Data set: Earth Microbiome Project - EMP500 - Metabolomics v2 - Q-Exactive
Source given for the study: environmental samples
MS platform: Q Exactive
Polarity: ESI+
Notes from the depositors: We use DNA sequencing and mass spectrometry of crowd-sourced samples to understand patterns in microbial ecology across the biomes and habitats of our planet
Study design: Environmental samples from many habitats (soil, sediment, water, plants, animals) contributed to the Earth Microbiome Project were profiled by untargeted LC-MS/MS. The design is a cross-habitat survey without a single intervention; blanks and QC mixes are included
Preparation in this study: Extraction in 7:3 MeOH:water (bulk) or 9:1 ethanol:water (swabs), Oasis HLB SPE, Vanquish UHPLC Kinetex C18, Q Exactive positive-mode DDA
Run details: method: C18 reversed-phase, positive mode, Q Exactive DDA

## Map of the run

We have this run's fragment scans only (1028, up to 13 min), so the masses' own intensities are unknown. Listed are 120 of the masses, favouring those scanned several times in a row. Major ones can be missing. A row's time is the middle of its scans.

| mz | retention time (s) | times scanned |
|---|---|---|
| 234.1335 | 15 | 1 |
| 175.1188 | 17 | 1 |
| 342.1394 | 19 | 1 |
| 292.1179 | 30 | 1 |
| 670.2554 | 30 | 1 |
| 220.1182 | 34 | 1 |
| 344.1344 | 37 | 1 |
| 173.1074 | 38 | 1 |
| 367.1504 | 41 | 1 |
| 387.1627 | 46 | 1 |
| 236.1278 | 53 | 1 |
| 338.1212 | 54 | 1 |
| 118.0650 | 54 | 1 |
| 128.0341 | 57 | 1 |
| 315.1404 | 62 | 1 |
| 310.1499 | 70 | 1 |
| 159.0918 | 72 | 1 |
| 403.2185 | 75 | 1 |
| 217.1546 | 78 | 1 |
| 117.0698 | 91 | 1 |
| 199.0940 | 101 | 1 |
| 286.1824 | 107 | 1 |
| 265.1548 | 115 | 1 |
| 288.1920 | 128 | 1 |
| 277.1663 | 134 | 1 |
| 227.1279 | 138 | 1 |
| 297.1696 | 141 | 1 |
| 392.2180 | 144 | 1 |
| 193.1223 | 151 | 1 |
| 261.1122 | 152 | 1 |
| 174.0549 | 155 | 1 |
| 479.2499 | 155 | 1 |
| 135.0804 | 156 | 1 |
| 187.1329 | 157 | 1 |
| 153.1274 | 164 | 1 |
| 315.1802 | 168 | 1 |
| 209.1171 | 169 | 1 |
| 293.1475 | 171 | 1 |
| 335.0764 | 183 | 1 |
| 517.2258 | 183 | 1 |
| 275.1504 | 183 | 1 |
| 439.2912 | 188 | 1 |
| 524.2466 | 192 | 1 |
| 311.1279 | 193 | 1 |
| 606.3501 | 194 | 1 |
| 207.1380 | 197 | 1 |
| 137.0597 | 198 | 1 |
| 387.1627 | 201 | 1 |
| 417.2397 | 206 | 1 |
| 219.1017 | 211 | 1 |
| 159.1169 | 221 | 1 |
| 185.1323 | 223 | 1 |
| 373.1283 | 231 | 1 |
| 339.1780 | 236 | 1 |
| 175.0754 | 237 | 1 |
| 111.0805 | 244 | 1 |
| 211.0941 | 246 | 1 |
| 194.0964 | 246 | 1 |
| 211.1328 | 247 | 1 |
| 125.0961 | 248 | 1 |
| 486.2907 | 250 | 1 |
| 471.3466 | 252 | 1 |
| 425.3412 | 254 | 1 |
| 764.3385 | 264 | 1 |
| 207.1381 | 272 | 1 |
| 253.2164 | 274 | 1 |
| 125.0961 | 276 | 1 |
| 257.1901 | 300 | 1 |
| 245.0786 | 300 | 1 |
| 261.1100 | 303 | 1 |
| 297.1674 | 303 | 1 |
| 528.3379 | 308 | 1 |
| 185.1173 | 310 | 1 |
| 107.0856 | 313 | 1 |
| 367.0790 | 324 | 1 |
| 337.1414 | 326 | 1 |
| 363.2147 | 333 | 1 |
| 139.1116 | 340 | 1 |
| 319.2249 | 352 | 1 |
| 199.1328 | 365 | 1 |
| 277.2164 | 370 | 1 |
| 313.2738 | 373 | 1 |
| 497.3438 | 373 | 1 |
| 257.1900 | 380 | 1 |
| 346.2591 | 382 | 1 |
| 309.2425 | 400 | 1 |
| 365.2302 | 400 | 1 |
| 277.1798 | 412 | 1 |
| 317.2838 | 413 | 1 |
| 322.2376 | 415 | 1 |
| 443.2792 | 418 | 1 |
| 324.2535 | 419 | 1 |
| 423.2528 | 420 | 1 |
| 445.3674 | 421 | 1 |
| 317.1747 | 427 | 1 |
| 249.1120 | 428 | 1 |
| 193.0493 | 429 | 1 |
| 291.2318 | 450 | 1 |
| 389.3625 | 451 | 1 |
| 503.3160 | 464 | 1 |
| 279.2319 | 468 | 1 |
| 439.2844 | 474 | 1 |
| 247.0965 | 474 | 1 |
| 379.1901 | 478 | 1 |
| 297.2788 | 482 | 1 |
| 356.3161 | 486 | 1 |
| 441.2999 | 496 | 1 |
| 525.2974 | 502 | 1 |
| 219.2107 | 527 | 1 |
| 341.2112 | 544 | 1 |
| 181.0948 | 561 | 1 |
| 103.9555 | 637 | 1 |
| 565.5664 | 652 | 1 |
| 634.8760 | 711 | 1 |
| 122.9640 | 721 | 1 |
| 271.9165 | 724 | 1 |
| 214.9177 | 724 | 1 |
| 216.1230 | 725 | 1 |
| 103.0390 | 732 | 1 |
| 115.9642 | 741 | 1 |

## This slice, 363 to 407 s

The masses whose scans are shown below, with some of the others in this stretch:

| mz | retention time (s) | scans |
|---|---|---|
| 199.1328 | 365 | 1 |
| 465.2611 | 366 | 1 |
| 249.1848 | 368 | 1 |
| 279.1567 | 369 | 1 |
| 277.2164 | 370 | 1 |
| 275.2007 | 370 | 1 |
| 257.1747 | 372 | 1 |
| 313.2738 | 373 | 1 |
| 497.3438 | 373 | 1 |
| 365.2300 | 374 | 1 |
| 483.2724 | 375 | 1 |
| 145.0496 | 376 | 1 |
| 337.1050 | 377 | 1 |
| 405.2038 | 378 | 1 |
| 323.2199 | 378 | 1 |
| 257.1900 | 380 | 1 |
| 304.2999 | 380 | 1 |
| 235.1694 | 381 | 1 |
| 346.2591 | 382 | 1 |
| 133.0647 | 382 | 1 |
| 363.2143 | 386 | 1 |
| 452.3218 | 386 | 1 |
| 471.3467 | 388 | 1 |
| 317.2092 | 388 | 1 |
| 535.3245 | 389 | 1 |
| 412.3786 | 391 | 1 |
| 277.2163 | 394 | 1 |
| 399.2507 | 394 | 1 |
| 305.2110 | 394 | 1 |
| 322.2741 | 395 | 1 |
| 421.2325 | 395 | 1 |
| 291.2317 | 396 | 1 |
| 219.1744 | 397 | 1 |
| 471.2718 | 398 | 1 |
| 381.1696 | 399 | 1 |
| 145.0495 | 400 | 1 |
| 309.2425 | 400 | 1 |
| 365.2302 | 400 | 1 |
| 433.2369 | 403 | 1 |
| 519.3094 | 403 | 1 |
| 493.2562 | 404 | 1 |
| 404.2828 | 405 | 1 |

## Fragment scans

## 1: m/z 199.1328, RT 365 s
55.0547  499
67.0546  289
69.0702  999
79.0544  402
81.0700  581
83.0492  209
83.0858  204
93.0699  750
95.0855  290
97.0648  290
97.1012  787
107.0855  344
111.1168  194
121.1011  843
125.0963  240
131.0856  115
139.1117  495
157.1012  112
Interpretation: Composition C11H19O3+; not identified further.
Assigned peaks:
- 139.1117 C9H15O+ loss of C2H4O2
- 131.0856 C10H11+
- 125.0963 C8H13O+ loss of C3H6O2
- 121.1011 C9H13+ loss of C2H6O3
- 111.1168 C8H15+ loss of C3H4O3
- 107.0855 C8H11+ loss of C3H8O3
- 97.1012 C7H13+
- 97.0648 C6H9O+
- 95.0855 C7H11+
- 93.0699 C7H9+
- 83.0858 C6H11+
- 83.0492 C5H7O+
- 81.0700 C6H9+
- 79.0544 C6H7+
- 69.0702 C5H9+
- 67.0546 C5H7+
- 55.0547 C4H7+

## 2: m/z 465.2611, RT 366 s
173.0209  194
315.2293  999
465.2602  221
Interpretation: Tentative composition C27H38NaO5+.
Assigned peaks:
- 465.2602 C27H38NaO5+ precursor
- 315.2293 C19H32NaO2+
- 173.0209 C8H6NaO3+

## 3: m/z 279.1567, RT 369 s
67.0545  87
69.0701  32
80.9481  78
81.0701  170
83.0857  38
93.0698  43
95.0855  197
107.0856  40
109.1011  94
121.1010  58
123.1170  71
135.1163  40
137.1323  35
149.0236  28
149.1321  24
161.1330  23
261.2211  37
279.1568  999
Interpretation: Tentative composition C14H24NaO4+.
Assigned peaks:
- 279.1568 C14H24NaO4+ precursor
- 161.1330 C12H17+
- 149.1321 C11H17+
- 137.1323 C10H17+
- 135.1163 C10H15+
- 123.1170 C9H15+
- 121.1010 C9H13+
- 109.1011 C8H13+
- 107.0856 C8H11+
- 95.0855 C7H11+
- 93.0698 C7H9+
- 83.0857 C6H11+
- 81.0701 C6H9+
- 69.0701 C5H9+
- 67.0545 C5H7+

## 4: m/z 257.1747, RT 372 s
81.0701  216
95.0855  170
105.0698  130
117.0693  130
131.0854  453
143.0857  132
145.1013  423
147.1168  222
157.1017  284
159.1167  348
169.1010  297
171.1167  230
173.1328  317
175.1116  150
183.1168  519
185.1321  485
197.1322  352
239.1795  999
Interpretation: Tentative composition C14H25O4+.
Assigned peaks:
- 185.1321 C14H17+
- 175.1116 C12H15O+
- 173.1328 C13H17+
- 171.1167 C13H15+
- 169.1010 C13H13+
- 159.1167 C12H15+
- 157.1017 C12H13+
- 147.1168 C11H15+
- 145.1013 C11H13+
- 143.0857 C11H11+
- 131.0854 C10H11+
- 117.0693 C9H9+
- 105.0698 C8H9+
- 95.0855 C7H11+
- 81.0701 C6H9+

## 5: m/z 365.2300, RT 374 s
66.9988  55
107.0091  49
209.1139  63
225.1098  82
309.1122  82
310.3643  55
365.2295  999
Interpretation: Tentative composition C19H34NaO5+. This ion alone may not settle the call.

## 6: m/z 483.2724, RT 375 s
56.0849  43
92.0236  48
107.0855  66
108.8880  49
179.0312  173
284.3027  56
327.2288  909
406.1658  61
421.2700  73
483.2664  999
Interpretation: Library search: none. Formula candidates: C27H40NaO6+, score 0.10. Small ions: 107.0855 C8H11+.

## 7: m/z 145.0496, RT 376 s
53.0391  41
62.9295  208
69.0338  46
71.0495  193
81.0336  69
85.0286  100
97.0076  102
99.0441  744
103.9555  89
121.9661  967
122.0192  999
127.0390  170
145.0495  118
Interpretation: Composition C6H9O4+; not identified further. Much of the strong signal is not assigned to this ion.

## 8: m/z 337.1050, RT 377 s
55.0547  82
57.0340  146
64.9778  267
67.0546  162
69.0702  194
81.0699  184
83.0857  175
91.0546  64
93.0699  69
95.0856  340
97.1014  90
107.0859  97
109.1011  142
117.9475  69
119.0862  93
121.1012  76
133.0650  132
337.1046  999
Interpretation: Ion C18H18NaO5+, likely [M+Na]+ of C18H18O5; structure open.
Assigned peaks:
- 337.1046 C18H18NaO5+ precursor
- 133.0650 C9H9O+
- 121.1012 C9H13+
- 119.0862 C9H11+
- 109.1011 C8H13+
- 107.0859 C8H11+
- 97.1014 C7H13+
- 95.0856 C7H11+
- 93.0699 C7H9+
- 91.0546 C7H7+
- 83.0857 C6H11+
- 81.0699 C6H9+
- 69.0702 C5H9+
- 67.0546 C5H7+
- 57.0340 C3H5O+
- 55.0547 C4H7+

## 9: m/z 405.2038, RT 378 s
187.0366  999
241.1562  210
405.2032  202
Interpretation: Tentative composition C24H30NaO4+. This ion alone may not settle the call.
Assigned peaks:
- 405.2032 C24H30NaO4+ precursor
- 241.1562 C15H22NaO+
- 187.0366 C9H8NaO3+

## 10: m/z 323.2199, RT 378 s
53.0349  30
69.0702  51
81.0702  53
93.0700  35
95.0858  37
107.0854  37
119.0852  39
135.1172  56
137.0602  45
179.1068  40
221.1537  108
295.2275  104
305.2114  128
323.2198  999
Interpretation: Tentative composition C17H32NaO4+. The call may need more than this one scan.
Assigned peaks:
- 323.2198 C17H32NaO4+ precursor
- 221.1537 C14H21O2+
- 137.0602 C8H9O2+
- 135.1172 C10H15+
- 119.0852 C9H11+
- 107.0854 C8H11+
- 95.0858 C7H11+
- 93.0700 C7H9+
- 81.0702 C6H9+
- 69.0702 C5H9+

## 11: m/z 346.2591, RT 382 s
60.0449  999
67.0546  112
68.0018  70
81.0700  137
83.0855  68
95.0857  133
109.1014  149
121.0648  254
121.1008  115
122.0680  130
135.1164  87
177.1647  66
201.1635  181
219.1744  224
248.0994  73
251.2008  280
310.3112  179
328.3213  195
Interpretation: Tentative composition C18H36NO5+.
Assigned peaks:
- 251.2008 C16H27O2+
- 219.1744 C15H23O+
- 201.1635 C15H21+
- 177.1647 C13H21+
- 135.1164 C10H15+
- 121.1008 C9H13+
- 121.0648 C8H9O+
- 109.1014 C8H13+
- 95.0857 C7H11+
- 83.0855 C6H11+
- 81.0700 C6H9+
- 67.0546 C5H7+
- 60.0449 C2H6NO+

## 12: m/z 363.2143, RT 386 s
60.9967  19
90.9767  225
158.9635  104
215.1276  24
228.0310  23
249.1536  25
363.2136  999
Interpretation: Composition C19H32NaO5+; not identified further. A better scan would help confirm this.

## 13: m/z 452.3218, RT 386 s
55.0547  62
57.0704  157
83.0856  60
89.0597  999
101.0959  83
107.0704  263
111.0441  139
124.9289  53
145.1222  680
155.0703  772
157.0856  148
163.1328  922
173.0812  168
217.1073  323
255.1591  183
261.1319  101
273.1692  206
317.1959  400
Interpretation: [M+NH4]+ of C22H42O8, probably Bis[2-(2-butoxyethoxy)ethyl] hexandioate, CCCCOCCOCCOC(=O)CCCCC(=O)OCCOCCOCCCC.
Assigned peaks:
- 217.1073 C10H17O5+
- 173.0812 C8H13O4+
- 163.1328 C8H19O3+ (piece *OCCOCCOCCCC)
- 157.0856 C8H13O3+
- 155.0703 C8H11O3+
- 145.1222 C8H17O2+ (piece *CCOCCOCCCC)
- 111.0441 C6H7O2+
- 107.0704 C4H11O3+
- 101.0959 C6H13O+ (piece *CCOCCCC)
- 89.0597 C4H9O2+
- 83.0856 C6H11+
- 57.0704 C4H9+ (piece *CCCC)
- 55.0547 C4H7+
Candidates for C22H42O8 [M+NH4]+, with the chance of each:
- Bis[2-(2-butoxyethoxy)ethyl] hexandioate, CCCCOCCOCCOC(=O)CCCCC(=O)OCCOCCOCCCC 71%
- bis[2-(2-butoxyethoxy)ethyl] 2-propylpropanedioate, CCCCOCCOCCOC(=O)C(CCC)C(=O)OCCOCCOCCCC 3%
- something else 26%

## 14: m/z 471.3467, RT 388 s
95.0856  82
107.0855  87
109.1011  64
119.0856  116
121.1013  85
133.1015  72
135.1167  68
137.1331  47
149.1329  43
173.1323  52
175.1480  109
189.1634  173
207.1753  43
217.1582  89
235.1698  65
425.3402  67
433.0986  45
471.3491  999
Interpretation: Tentative: enoxolone (C30H46O4, [M+H]+), CC1(C)C(O)CCC2(C)C1CCC1(C)C2C(=O)C=C2C3CC(C)(C(=O)O)CCC3(C)CCC21C, or a close isomer. Alternative with the same formula: CC1(C(=O)O)CCC2(C)CCC3(C)C(=C2C1)CC(=O)C1C2(C)CCC(O)C(C)(C)C2CCC13C.
Assigned peaks:
- 471.3491 C30H47O4+ precursor
- 425.3402 C29H45O2+ loss of CH2O2
- 235.1698 C15H23O2+
- 217.1582 C15H21O+
- 189.1634 C14H21+
- 175.1480 C13H19+
- 173.1323 C13H17+
- 149.1329 C11H17+
- 135.1167 C10H15+
- 133.1015 C10H13+
- 121.1013 C9H13+
- 119.0856 C9H11+
- 109.1011 C8H13+
- 107.0855 C8H11+
- 95.0856 C7H11+

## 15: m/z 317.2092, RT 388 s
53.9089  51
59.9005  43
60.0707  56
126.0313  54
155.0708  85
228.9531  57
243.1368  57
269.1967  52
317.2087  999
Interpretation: Tentative composition C18H30NaO3+. A better scan would help confirm this.

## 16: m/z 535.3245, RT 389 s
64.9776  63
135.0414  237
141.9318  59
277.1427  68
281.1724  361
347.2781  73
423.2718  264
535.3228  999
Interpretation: Tentative composition C28H48NaO8+.
Assigned peaks:
- 535.3228 C28H48NaO8+ precursor
- 423.2718 C22H40NaO6+
- 347.2781 C19H39O5+
- 281.1724 C14H26NaO4+
- 277.1427 C16H21O4+
- 135.0414 C6H8NaO2+

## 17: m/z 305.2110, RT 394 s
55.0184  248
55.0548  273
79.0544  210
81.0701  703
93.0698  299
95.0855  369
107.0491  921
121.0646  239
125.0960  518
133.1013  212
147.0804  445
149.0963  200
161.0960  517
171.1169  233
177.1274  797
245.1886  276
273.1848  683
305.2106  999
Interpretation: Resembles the [M+H-H2O]+ spectrum of FA 18:3;O2 (m/z 293.2111); the precursor differs by +C. Ion formula C19H29O3+. The scaffold is a hypothesis.
Assigned peaks:
- 305.2106 C19H29O3+ precursor
- 177.1274 C12H17O+
- 171.1169 C13H15+
- 161.0960 C11H13O+
- 149.0963 C10H13O+
- 147.0804 C10H11O+
- 133.1013 C10H13+
- 125.0960 C8H13O+
- 121.0646 C8H9O+
- 107.0491 C7H7O+
- 95.0855 C7H11+
- 93.0698 C7H9+
- 81.0701 C6H9+
- 79.0544 C6H7+
- 55.0548 C4H7+
- 55.0184 C3H3O+

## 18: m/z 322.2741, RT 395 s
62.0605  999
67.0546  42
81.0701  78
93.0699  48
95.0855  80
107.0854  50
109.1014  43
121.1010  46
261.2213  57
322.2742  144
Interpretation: A weak lead: NAE 18:3, C20H35NO2, [M+H]+.
Assigned peaks:
- 322.2742 C20H36NO2+ precursor
- 261.2213 C18H29O+ loss of C2H7NO
- 121.1010 C9H13+
- 109.1014 C8H13+
- 107.0854 C8H11+
- 95.0855 C7H11+
- 93.0699 C7H9+
- 81.0701 C6H9+
- 67.0546 C5H7+
- 62.0605 C2H8NO+

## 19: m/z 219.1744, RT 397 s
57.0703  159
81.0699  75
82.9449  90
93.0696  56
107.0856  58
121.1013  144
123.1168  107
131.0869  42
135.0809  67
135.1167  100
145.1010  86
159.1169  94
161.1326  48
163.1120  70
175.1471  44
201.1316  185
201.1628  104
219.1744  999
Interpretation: Composition C15H23O+; not identified further.
Assigned peaks:
- 219.1744 C15H23O+ precursor
- 163.1120 C11H15O+ loss of C4H8
- 161.1326 C12H17+ loss of C3H6O
- 159.1169 C12H15+ loss of C3H8O
- 145.1010 C11H13+ loss of C4H10O
- 135.1167 C10H15+ loss of C5H8O
- 135.0809 C9H11O+ loss of C6H12
- 123.1168 C9H15+ loss of C6H8O
- 121.1013 C9H13+ loss of C6H10O
- 107.0856 C8H11+
- 93.0696 C7H9+
- 81.0699 C6H9+
- 57.0703 C4H9+

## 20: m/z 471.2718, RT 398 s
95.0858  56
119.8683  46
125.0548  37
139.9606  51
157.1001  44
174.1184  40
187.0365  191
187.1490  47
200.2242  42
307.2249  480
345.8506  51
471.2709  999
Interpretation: Tentative composition C26H40NaO6+.
Assigned peaks:
- 471.2709 C26H40NaO6+ precursor
- 307.2249 C17H32NaO3+
- 187.1490 C14H19+
- 187.0365 C9H8NaO3+
- 95.0858 C7H11+

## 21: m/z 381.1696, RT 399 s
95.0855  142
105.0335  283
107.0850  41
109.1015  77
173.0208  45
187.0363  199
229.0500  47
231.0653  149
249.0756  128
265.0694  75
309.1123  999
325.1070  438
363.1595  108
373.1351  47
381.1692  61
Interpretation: Composition C23H25O5+; not identified further.
Assigned peaks:
- 381.1692 C23H25O5+ precursor
- 363.1595 C23H23O4+ loss of H2O
- 325.1070 C19H17O5+ loss of C4H8
- 309.1123 C19H17O4+ loss of C4H8O
- 249.0756 C13H13O5+
- 231.0653 C13H11O4+
- 229.0500 C13H9O4+
- 109.1015 C8H13+
- 107.0850 C8H11+
- 105.0335 C7H5O+
- 95.0855 C7H11+

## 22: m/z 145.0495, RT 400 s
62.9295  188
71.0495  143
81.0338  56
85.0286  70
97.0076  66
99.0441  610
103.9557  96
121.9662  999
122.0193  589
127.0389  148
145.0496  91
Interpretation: Composition C6H9O4+; not identified further. Much of the strong signal is not assigned to this ion.

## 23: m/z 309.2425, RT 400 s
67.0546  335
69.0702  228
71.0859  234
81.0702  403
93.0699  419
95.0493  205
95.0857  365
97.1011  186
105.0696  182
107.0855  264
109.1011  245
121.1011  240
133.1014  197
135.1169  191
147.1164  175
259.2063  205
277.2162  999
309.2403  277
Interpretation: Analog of FA 18:3;O; mass difference +14.0157, +CH2. Ion C19H33O3+, neutral C19H32O3. Reads as one more CH2 (methylated form or homolog). The formula is firmer than the structure.
Assigned peaks:
- 309.2403 C19H33O3+ precursor
- 277.2162 C18H29O2+ loss of CH4O
- 259.2063 C18H27O+
- 147.1164 C11H15+
- 135.1169 C10H15+
- 133.1014 C10H13+
- 121.1011 C9H13+
- 109.1011 C8H13+
- 107.0855 C8H11+
- 105.0696 C8H9+
- 97.1011 C7H13+
- 95.0857 C7H11+
- 95.0493 C6H7O+
- 93.0699 C7H9+
- 81.0702 C6H9+
- 71.0859 C5H11+
- 69.0702 C5H9+
- 67.0546 C5H7+

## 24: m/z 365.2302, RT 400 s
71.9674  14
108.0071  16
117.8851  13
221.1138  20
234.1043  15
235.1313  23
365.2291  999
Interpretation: Composition C19H34NaO5+; not identified further. A better scan would help confirm this.

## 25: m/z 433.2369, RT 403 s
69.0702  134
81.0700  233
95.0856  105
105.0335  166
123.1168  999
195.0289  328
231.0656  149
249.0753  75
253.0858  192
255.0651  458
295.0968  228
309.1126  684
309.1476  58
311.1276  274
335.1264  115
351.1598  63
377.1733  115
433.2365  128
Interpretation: Tentative composition C28H33O4+.
Assigned peaks:
- 433.2365 C28H33O4+ precursor
- 351.1598 C22H23O4+ loss of C6H10
- 311.1276 C19H19O4+
- 309.1476 C20H21O3+
- 309.1126 C19H17O4+
- 295.0968 C18H15O4+
- 255.0651 C15H11O4+
- 253.0858 C16H13O3+
- 231.0656 C13H11O4+
- 123.1168 C9H15+
- 105.0335 C7H5O+
- 95.0856 C7H11+
- 81.0700 C6H9+
- 69.0702 C5H9+

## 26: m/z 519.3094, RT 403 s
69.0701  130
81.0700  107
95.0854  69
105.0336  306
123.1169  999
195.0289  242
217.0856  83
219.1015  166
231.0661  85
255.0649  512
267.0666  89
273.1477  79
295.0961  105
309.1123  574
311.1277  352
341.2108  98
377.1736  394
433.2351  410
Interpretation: Ion C33H43O5+, likely [M+H]+ of C33H42O5; structure open.
Assigned peaks:
- 377.1736 C24H25O4+
- 341.2108 C22H29O3+
- 311.1277 C19H19O4+
- 309.1123 C19H17O4+
- 295.0961 C18H15O4+
- 273.1477 C17H21O3+
- 255.0649 C15H11O4+
- 231.0661 C13H11O4+
- 219.1015 C13H15O3+
- 217.0856 C13H13O3+
- 195.0289 C9H7O5+
- 123.1169 C9H15+
- 105.0336 C7H5O+
- 95.0854 C7H11+
- 81.0700 C6H9+
- 69.0701 C5H9+

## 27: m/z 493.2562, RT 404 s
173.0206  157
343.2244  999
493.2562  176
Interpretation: Tentative composition C28H38NaO6+.
Assigned peaks:
- 493.2562 C28H38NaO6+ precursor
- 343.2244 C20H32NaO3+
- 173.0206 C8H6NaO3+

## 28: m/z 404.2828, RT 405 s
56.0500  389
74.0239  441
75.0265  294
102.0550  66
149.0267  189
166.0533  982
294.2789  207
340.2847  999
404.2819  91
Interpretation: Ion C21H42NO4S+, likely [M+H]+ of C21H41NO4S; structure open.
Assigned peaks:
- 404.2819 C21H42NO4S+ precursor
- 340.2847 C20H38NO3+ loss of CH4OS
- 294.2789 C19H36NO+
- 166.0533 C5H12NO3S+
- 149.0267 C5H9O3S+
- 102.0550 C4H8NO2+
- 75.0265 C3H7S+
- 74.0239 C2H4NO2+
- 56.0500 C3H6N+
Candidates for C21H41NO4S [M+H]+, with the chance of each:
- 2-(hexadecanoylamino)-4-methylsulfinylbutanoic acid, CCCCCCCCCCCCCCCC(=O)NC(CCS(C)=O)C(=O)O (in silico) 16%
- something else 84%

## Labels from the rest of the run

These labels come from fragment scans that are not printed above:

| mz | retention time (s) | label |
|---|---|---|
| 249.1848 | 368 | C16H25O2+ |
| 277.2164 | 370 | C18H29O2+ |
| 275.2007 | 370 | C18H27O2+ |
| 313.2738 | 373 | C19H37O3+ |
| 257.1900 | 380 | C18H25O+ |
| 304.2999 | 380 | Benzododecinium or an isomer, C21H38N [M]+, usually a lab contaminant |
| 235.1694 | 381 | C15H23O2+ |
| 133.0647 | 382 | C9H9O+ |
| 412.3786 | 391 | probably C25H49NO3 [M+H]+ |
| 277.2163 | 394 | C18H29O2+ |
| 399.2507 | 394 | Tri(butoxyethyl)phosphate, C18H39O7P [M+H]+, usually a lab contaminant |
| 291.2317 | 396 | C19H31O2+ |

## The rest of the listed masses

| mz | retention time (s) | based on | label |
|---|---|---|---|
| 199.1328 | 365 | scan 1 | C11H19O3+ |
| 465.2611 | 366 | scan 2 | tentatively C27H38NaO5+ |
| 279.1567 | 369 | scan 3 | tentatively C14H24NaO4+ |
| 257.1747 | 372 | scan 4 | tentatively C14H25O4+ |
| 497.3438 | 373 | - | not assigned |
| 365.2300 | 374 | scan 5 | tentatively C19H34NaO5+ |
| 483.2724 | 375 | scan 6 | not assigned |
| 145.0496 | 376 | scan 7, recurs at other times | probably C6H9O4+ (the spectrum may be mixed) (perhaps background, or a peak's tail) |
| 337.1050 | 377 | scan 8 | probably C18H18O5 [M+Na]+ |
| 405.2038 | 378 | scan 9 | tentatively C24H30NaO4+ |
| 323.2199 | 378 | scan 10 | tentatively C17H32NaO4+ |
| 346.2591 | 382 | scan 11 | tentatively C18H36NO5+ |
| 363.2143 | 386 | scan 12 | probably C19H32NaO5+ |
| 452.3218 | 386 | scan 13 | likely Bis[2-(2-butoxyethoxy)ethyl] hexandioate, C22H42O8 [M+NH4]+, usually a lab contaminant |
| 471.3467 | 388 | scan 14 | tentatively enoxolone or an isomer, C30H46O4 [M+H]+ |
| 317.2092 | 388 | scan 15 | tentatively C18H30NaO3+ |
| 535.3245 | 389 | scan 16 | tentatively C28H48NaO8+ |
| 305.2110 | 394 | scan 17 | C19H29O3+ |
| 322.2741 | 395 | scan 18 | tentatively NAE 18:3, C20H35NO2 [M+H]+ |
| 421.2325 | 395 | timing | probably [M+Na]+ of the molecule that gives 399.2507 (Tri(butoxyethyl)phosphate), usually a lab contaminant |
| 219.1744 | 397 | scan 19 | C15H23O+ |
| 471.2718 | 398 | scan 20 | tentatively C26H40NaO6+ |
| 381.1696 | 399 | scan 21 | C23H25O5+ |
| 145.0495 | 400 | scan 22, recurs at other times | probably C6H9O4+ (the spectrum may be mixed) (perhaps background, or a peak's tail) |
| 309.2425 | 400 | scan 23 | C19H33O3+ |
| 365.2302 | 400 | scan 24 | probably C19H34NaO5+ |
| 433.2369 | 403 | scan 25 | tentatively C28H33O4+ |
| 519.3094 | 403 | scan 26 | probably C33H42O5 [M+H]+ |
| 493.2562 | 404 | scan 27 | tentatively C28H38NaO6+ |
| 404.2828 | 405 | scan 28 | probably C21H41NO4S [M+H]+ |

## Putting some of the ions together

- At 394 s, 2 masses probably come from one molecule, Tri(butoxyethyl)phosphate (C18H39O7P), usually a lab contaminant: 399.2507 [M+H]+ and 421.2325 [M+Na]+.